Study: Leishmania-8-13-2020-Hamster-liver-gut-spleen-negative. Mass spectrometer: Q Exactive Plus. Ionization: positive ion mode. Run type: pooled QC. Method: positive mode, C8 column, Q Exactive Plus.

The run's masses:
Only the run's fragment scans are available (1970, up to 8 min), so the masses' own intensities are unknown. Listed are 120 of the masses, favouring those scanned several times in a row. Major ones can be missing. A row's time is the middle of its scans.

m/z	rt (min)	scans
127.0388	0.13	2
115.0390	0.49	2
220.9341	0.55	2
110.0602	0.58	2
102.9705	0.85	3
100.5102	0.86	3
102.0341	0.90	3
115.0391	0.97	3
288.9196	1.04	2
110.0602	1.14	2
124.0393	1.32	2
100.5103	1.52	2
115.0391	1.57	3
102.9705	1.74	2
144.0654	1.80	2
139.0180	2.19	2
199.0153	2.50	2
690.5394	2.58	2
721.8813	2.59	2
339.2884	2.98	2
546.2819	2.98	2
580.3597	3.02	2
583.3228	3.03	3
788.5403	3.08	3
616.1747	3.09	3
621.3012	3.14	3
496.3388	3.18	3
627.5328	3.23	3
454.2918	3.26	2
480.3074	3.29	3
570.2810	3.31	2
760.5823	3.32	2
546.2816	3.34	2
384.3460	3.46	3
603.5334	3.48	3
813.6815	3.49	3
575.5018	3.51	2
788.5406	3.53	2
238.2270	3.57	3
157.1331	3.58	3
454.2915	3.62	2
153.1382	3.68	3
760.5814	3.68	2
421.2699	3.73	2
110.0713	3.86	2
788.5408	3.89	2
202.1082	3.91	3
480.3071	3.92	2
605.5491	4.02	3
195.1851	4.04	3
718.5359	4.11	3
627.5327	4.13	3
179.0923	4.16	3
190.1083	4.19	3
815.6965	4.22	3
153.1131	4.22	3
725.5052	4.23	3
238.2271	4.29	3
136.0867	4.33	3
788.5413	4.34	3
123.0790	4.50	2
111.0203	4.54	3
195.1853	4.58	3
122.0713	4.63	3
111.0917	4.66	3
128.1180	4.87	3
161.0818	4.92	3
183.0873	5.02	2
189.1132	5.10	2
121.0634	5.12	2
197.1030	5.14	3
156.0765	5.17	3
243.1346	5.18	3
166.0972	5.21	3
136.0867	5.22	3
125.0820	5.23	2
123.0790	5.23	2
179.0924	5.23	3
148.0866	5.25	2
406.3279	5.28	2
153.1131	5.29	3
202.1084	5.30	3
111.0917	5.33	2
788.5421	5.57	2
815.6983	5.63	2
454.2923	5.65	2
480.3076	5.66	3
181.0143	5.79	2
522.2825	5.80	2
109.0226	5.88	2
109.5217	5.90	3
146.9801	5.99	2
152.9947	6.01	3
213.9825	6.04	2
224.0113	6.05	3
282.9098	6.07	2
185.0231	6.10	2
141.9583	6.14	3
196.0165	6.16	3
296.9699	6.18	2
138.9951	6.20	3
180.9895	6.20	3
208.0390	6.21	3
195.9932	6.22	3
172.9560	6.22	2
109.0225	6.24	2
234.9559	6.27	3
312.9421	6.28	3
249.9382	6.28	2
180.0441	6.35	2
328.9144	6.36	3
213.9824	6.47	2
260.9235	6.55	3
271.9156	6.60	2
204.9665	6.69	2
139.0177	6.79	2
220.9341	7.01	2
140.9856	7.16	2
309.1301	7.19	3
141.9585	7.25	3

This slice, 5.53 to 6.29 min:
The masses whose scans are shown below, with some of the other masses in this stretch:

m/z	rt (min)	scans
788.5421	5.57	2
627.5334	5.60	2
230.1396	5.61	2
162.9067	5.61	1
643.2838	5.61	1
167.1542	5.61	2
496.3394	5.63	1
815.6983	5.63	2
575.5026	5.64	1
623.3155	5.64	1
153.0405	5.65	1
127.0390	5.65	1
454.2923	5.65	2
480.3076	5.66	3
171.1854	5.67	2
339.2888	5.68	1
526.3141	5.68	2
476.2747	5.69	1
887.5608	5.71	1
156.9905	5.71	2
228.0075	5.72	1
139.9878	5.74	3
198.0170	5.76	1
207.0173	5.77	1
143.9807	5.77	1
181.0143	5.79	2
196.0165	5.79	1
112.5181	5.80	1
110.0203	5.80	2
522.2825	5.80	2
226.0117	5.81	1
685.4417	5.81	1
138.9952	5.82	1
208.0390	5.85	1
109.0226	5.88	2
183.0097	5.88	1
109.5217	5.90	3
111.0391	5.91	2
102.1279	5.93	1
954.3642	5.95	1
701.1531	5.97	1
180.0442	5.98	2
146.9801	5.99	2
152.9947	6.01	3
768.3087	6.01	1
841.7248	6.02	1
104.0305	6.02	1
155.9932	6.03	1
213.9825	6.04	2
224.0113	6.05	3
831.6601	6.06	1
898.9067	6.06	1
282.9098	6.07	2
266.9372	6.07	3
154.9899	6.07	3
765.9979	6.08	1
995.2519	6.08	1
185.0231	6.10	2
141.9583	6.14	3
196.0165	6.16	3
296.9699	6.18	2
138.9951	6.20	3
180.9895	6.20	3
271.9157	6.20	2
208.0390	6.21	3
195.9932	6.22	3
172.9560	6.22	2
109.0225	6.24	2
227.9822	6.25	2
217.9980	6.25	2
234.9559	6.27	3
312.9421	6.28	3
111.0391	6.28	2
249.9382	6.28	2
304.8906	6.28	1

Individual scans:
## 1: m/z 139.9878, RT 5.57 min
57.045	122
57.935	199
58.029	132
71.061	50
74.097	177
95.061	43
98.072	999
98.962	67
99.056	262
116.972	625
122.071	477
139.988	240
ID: Likely inorganic or metal-containing ion. This scan alone may not settle the call.

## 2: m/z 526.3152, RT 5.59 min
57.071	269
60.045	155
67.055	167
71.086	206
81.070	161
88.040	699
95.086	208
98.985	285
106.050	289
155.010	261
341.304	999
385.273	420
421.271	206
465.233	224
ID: The ion is C24H49NO9P+.
Assigned peaks: 421.271 C21H42O6P+ (loss of C3H7NO3); 385.273 C18H42O6P+ (loss of C6H7NO3); 155.010 C3H8O5P+; 106.050 C3H8NO3+; 98.985 H4O4P+; 95.086 C7H11+; 88.040 C3H6NO2+; 81.070 C6H9+; 71.086 C5H11+; 67.055 C5H7+; 60.045 C2H6NO+; 57.071 C4H9+

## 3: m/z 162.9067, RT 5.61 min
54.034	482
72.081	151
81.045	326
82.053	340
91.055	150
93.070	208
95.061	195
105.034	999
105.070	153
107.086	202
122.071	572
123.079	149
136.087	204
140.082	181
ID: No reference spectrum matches. Formula: undetermined.

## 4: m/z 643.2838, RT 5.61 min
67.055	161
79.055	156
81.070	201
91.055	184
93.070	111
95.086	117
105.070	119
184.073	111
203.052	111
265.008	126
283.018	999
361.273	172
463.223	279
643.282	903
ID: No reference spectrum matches. Formula: undetermined. Losses from the precursor: C6H12O6 to 463.223. Fragments with one fitting formula: 105.070 C8H9+, 95.086 C7H11+, 93.070 C7H9+, 91.055 C7H7+, 81.070 C6H9+, 79.055 C6H7+, 67.055 C5H7+.

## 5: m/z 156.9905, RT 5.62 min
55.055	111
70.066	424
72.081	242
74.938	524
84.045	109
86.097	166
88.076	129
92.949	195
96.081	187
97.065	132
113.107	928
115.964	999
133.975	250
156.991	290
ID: Likely inorganic or metal-containing ion. This scan alone may not settle the call.

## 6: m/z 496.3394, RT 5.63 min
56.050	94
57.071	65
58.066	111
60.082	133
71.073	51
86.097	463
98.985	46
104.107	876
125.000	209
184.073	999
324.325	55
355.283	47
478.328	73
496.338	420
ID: LPC 16:0, C24H50NO7P, [M+H]+; lysophosphatidylcholine by its class-specific fragments.
Assigned peaks: 496.338 precursor; 184.073 C5H15NO4P+; 125.000 C2H6O4P+; 104.107 C5H14NO+; 98.985 H4O4P+; 86.097 C5H12N+; 60.082 C3H10N+; 58.066 C3H8N+; 57.071 C4H9+; 56.050 C3H6N+

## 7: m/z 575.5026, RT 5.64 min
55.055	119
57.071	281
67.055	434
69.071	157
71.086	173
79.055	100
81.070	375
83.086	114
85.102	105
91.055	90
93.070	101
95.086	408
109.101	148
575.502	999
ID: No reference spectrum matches. Formula: undetermined. Fragments with one fitting formula: 109.101 C8H13+, 95.086 C7H11+, 93.070 C7H9+, 91.055 C7H7+, 85.102 C6H13+, 83.086 C6H11+, 81.070 C6H9+, 79.055 C6H7+, 71.086 C5H11+, 69.071 C5H9+, 67.055 C5H7+, 57.071 C4H9+, 55.055 C4H7+.

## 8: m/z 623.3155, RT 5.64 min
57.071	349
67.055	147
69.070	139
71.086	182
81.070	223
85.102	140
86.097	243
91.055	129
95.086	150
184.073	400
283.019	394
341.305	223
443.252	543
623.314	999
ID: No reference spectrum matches. Formula candidates: C31H47N2O11+ 0.15. Fragments with one fitting formula: 95.086 C7H11+, 91.055 C7H7+, 86.097 C5H12N+, 85.102 C6H13+, 81.070 C6H9+, 71.086 C5H11+, 69.070 C5H9+, 67.055 C5H7+, 57.071 C4H9+.

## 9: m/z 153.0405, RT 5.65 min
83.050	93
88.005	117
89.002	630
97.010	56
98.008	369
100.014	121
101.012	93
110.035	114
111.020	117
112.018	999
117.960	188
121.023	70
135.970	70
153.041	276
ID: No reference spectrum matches. Formula: undetermined. Losses from the precursor: HNCO to 110.035. Fragments with one fitting formula: 110.035 C4H4N3O+, 83.050 C5H7O+.

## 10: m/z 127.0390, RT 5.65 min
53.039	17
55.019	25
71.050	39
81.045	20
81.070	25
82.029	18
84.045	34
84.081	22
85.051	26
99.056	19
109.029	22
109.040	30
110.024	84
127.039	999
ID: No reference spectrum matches. Formula: undetermined. Losses from the precursor: H2O to 109.029, C2H2O3 to 53.039. Fragments with one fitting formula: 109.029 C6H5O2+, 82.029 C4H4NO+, 81.045 C4H5N2+, 71.050 C4H7O+, 55.019 C3H3O+, 53.039 C4H5+.

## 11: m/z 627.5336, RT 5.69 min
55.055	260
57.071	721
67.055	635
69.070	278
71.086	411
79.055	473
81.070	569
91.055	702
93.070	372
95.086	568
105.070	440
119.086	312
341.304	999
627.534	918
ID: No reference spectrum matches. Formula: undetermined. Fragments with one fitting formula: 119.086 C9H11+, 105.070 C8H9+, 95.086 C7H11+, 93.070 C7H9+, 91.055 C7H7+, 81.070 C6H9+, 79.055 C6H7+, 71.086 C5H11+, 69.070 C5H9+, 67.055 C5H7+, 57.071 C4H9+, 55.055 C4H7+.

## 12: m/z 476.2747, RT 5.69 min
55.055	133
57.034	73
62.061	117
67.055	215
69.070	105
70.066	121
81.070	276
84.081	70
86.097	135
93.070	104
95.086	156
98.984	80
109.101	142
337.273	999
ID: Likely the lipid LPE 16:0 (C21H44NO7P, [M+Na]+). Another ion of the same compound would help confirm this.
Assigned peaks: 337.273 C19H38NaO3+ (loss of C2H6NO4P); 109.101 C8H13+; 95.086 C7H11+; 93.070 C7H9+; 86.097 C5H12N+; 84.081 C5H10N+; 81.070 C6H9+; 70.066 C4H8N+; 69.070 C5H9+; 67.055 C5H7+; 62.061 C2H8NO+; 57.034 C3H5O+; 55.055 C4H7+

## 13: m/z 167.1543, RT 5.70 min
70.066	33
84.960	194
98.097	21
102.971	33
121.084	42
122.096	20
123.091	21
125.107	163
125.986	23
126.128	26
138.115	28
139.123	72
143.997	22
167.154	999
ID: Tentative composition C10H19N2+. This scan alone may not settle the call.
Assigned peaks: 167.154 precursor; 139.123 C8H15N2+ (loss of C2H4); 126.128 C8H16N+ (loss of C2H3N); 125.107 C7H13N2+ (loss of C3H6); 123.091 C7H11N2+ (loss of C3H8); 122.096 C8H12N+ (loss of C2H7N); 98.097 C6H12N+ (loss of C4H7N); 70.066 C4H8N+ (loss of C6H11N)

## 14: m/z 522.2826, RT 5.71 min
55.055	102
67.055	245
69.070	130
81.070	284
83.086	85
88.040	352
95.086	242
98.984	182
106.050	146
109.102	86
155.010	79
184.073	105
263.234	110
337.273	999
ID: The ion is C24H45NO9P+. Likely class: Glycerophospholipids.
Assigned peaks: 184.073 C5H15NO4P+; 155.010 C3H8O5P+; 109.102 C8H13+; 106.050 C3H8NO3+; 98.984 H4O4P+; 95.086 C7H11+; 88.040 C3H6NO2+; 83.086 C6H11+; 81.070 C6H9+; 69.070 C5H9+; 67.055 C5H7+; 55.055 C4H7+

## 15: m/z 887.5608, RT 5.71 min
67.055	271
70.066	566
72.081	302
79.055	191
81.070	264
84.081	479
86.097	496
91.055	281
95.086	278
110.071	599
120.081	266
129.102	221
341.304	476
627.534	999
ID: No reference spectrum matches. Formula: undetermined. Fragments with one fitting formula: 120.081 C8H10N+, 110.071 C5H8N3+, 95.086 C7H11+, 91.055 C7H7+, 86.097 C5H12N+, 84.081 C5H10N+, 81.070 C6H9+, 79.055 C6H7+, 72.081 C4H10N+, 70.066 C4H8N+, 67.055 C5H7+.

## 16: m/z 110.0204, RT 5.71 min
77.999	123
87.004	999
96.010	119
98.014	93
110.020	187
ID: Likely inorganic or metal-containing ion. This scan alone may not settle the call.

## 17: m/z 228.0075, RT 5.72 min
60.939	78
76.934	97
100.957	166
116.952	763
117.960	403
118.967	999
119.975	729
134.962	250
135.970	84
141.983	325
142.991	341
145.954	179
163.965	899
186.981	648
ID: Likely inorganic or metal-containing ion.

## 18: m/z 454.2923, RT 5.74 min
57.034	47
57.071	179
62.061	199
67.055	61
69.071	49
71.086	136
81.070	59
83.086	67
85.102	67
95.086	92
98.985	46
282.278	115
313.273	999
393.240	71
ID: Comes out with scan 12, and the two masses fit one molecule, C21H44NO7P, as [M+Na]+ there and [M+H]+ here. Fragments are those of a lysophosphatidylethanolamine. Mass fits LPE 16:0, C21H44NO7P, as [M+H]+. Branching and the place of the chain on the backbone are not determined.
Assigned peaks: 393.240 C19H38O6P+ (loss of C2H7NO); 313.273 C19H37O3+ (loss of C2H8NO4P); 98.985 H4O4P+; 95.086 C7H11+; 85.102 C6H13+; 83.086 C6H11+; 81.070 C6H9+; 71.086 C5H11+; 69.071 C5H9+; 67.055 C5H7+; 62.061 C2H8NO+; 57.071 C4H9+; 57.034 C3H5O+

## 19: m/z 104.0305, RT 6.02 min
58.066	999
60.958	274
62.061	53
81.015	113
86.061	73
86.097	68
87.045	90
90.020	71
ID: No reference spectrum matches. Formula: undetermined.

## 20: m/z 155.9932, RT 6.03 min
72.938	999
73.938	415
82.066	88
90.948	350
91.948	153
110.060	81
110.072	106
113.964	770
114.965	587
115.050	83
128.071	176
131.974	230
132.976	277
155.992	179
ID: Likely inorganic or metal-containing ion.

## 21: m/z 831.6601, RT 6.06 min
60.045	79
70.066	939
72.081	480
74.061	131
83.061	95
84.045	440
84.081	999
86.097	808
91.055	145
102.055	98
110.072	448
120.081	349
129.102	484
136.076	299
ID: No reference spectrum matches. Formula: undetermined. Fragments with one fitting formula: 120.081 C8H10N+, 110.072 C5H8N3+, 102.055 C4H8NO2+, 91.055 C7H7+, 86.097 C5H12N+, 84.081 C5H10N+, 84.045 C4H6NO+, 83.061 C4H7N2+, 74.061 C3H8NO+, 72.081 C4H10N+, 70.066 C4H8N+, 60.045 C2H6NO+.

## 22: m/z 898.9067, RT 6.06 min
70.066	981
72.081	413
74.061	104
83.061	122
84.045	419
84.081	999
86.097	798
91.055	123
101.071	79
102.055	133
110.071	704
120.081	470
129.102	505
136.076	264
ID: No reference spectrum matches. Formula: undetermined. Fragments with one fitting formula: 129.102 C6H13N2O+, 120.081 C8H10N+, 110.071 C5H8N3+, 102.055 C4H8NO2+, 101.071 C4H9N2O+, 91.055 C7H7+, 86.097 C5H12N+, 84.081 C5H10N+, 84.045 C4H6NO+, 83.061 C4H7N2+, 74.061 C3H8NO+, 72.081 C4H10N+, 70.066 C4H8N+.

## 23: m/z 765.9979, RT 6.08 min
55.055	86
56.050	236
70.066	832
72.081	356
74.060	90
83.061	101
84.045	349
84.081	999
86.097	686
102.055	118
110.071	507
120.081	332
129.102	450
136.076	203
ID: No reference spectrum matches. Formula: undetermined. Fragments with one fitting formula: 136.076 C8H10NO+, 120.081 C8H10N+, 110.071 C5H8N3+, 102.055 C4H8NO2+, 86.097 C5H12N+, 84.081 C5H10N+, 84.045 C4H6NO+, 83.061 C4H7N2+, 74.060 C3H8NO+, 72.081 C4H10N+, 70.066 C4H8N+, 56.050 C3H6N+, 55.055 C4H7+.

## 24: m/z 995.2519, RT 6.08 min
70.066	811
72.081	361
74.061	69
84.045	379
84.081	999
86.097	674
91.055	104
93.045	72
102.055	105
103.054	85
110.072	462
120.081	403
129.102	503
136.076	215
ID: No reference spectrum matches. Formula: undetermined. Fragments with one fitting formula: 120.081 C8H10N+, 110.072 C5H8N3+, 103.054 C8H7+, 102.055 C4H8NO2+, 93.045 C5H5N2+, 91.055 C7H7+, 86.097 C5H12N+, 84.081 C5H10N+, 84.045 C4H6NO+, 74.061 C3H8NO+, 72.081 C4H10N+, 70.066 C4H8N+.

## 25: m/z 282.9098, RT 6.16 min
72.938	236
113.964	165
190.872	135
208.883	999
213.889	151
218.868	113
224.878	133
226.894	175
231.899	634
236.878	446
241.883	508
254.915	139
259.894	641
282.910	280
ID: Likely inorganic or metal-containing ion.

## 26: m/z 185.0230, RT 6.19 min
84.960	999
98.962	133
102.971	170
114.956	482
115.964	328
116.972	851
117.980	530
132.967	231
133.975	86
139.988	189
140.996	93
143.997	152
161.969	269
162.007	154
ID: Likely inorganic or metal-containing ion.

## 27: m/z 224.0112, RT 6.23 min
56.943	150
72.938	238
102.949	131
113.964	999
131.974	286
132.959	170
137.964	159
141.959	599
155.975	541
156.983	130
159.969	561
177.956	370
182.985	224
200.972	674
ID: Likely inorganic or metal-containing ion.

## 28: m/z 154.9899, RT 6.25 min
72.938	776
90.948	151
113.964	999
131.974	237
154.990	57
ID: Likely inorganic or metal-containing ion.

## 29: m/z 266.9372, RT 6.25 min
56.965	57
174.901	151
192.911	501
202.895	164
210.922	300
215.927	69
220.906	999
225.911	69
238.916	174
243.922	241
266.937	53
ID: Likely inorganic or metal-containing ion.

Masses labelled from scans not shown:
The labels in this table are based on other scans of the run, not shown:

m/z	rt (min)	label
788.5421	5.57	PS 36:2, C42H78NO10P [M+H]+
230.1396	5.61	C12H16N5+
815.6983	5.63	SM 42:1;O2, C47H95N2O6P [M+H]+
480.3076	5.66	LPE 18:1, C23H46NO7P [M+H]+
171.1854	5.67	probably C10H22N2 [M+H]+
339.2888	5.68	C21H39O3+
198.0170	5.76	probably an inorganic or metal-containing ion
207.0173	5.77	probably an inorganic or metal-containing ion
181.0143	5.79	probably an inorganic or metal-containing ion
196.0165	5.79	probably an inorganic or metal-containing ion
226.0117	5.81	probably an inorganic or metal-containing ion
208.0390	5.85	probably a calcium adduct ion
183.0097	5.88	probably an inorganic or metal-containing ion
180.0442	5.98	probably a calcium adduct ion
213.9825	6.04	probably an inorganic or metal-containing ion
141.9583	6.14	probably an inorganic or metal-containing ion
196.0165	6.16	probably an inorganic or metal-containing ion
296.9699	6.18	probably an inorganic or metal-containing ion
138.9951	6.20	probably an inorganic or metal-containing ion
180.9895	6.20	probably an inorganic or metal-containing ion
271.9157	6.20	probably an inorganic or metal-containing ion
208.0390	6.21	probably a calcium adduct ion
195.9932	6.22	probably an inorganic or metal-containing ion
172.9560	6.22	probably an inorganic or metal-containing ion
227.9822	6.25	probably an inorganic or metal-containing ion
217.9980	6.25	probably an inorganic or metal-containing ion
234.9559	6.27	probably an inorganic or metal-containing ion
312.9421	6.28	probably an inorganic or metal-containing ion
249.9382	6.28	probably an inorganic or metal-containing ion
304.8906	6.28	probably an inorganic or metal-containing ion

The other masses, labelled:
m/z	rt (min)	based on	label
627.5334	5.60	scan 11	unassigned
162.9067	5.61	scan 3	unassigned
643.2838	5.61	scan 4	unassigned
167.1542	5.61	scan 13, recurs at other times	tentatively C10H19N2+ (perhaps background, or a peak's tail)
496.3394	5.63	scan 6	LPC 16:0, C24H50NO7P [M+H]+
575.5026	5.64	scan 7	unassigned
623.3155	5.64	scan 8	unassigned
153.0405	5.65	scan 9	unassigned
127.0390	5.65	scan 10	unassigned
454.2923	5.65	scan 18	LPE 16:0, C21H44NO7P [M+H]+
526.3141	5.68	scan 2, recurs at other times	C24H49NO9P+ (perhaps background, or a peak's tail)
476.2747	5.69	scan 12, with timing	probably [M+Na]+ of the molecule that gives 454.2923 (LPE 16:0)
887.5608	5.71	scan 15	unassigned
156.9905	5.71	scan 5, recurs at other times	probably an inorganic or metal-containing ion (perhaps background, or a peak's tail)
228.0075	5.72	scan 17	probably an inorganic or metal-containing ion
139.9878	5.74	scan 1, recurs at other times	probably an inorganic or metal-containing ion (perhaps background, or a peak's tail)
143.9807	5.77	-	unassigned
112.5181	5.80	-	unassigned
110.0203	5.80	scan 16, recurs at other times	probably an inorganic or metal-containing ion (perhaps background, or a peak's tail)
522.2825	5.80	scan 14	C24H45NO9P+
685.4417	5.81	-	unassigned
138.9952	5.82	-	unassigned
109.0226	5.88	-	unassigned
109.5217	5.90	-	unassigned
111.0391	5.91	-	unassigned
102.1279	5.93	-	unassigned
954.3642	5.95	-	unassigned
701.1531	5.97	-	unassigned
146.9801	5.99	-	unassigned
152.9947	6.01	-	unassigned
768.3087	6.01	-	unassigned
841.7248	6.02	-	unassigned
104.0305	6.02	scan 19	unassigned
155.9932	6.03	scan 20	probably an inorganic or metal-containing ion
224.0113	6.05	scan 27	probably an inorganic or metal-containing ion
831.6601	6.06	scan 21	unassigned
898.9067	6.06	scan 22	unassigned
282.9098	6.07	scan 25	probably an inorganic or metal-containing ion
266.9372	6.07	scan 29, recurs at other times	probably an inorganic or metal-containing ion (perhaps background, or a peak's tail)
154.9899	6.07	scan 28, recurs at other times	probably an inorganic or metal-containing ion (perhaps background, or a peak's tail)
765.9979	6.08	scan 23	unassigned
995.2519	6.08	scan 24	unassigned
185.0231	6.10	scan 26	probably an inorganic or metal-containing ion
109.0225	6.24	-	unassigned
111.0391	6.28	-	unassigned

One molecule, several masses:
- At 5.65 min, 2 masses probably come from one molecule, LPE 16:0 (C21H44NO7P): 454.2923 [M+H]+ and 476.2747 [M+Na]+.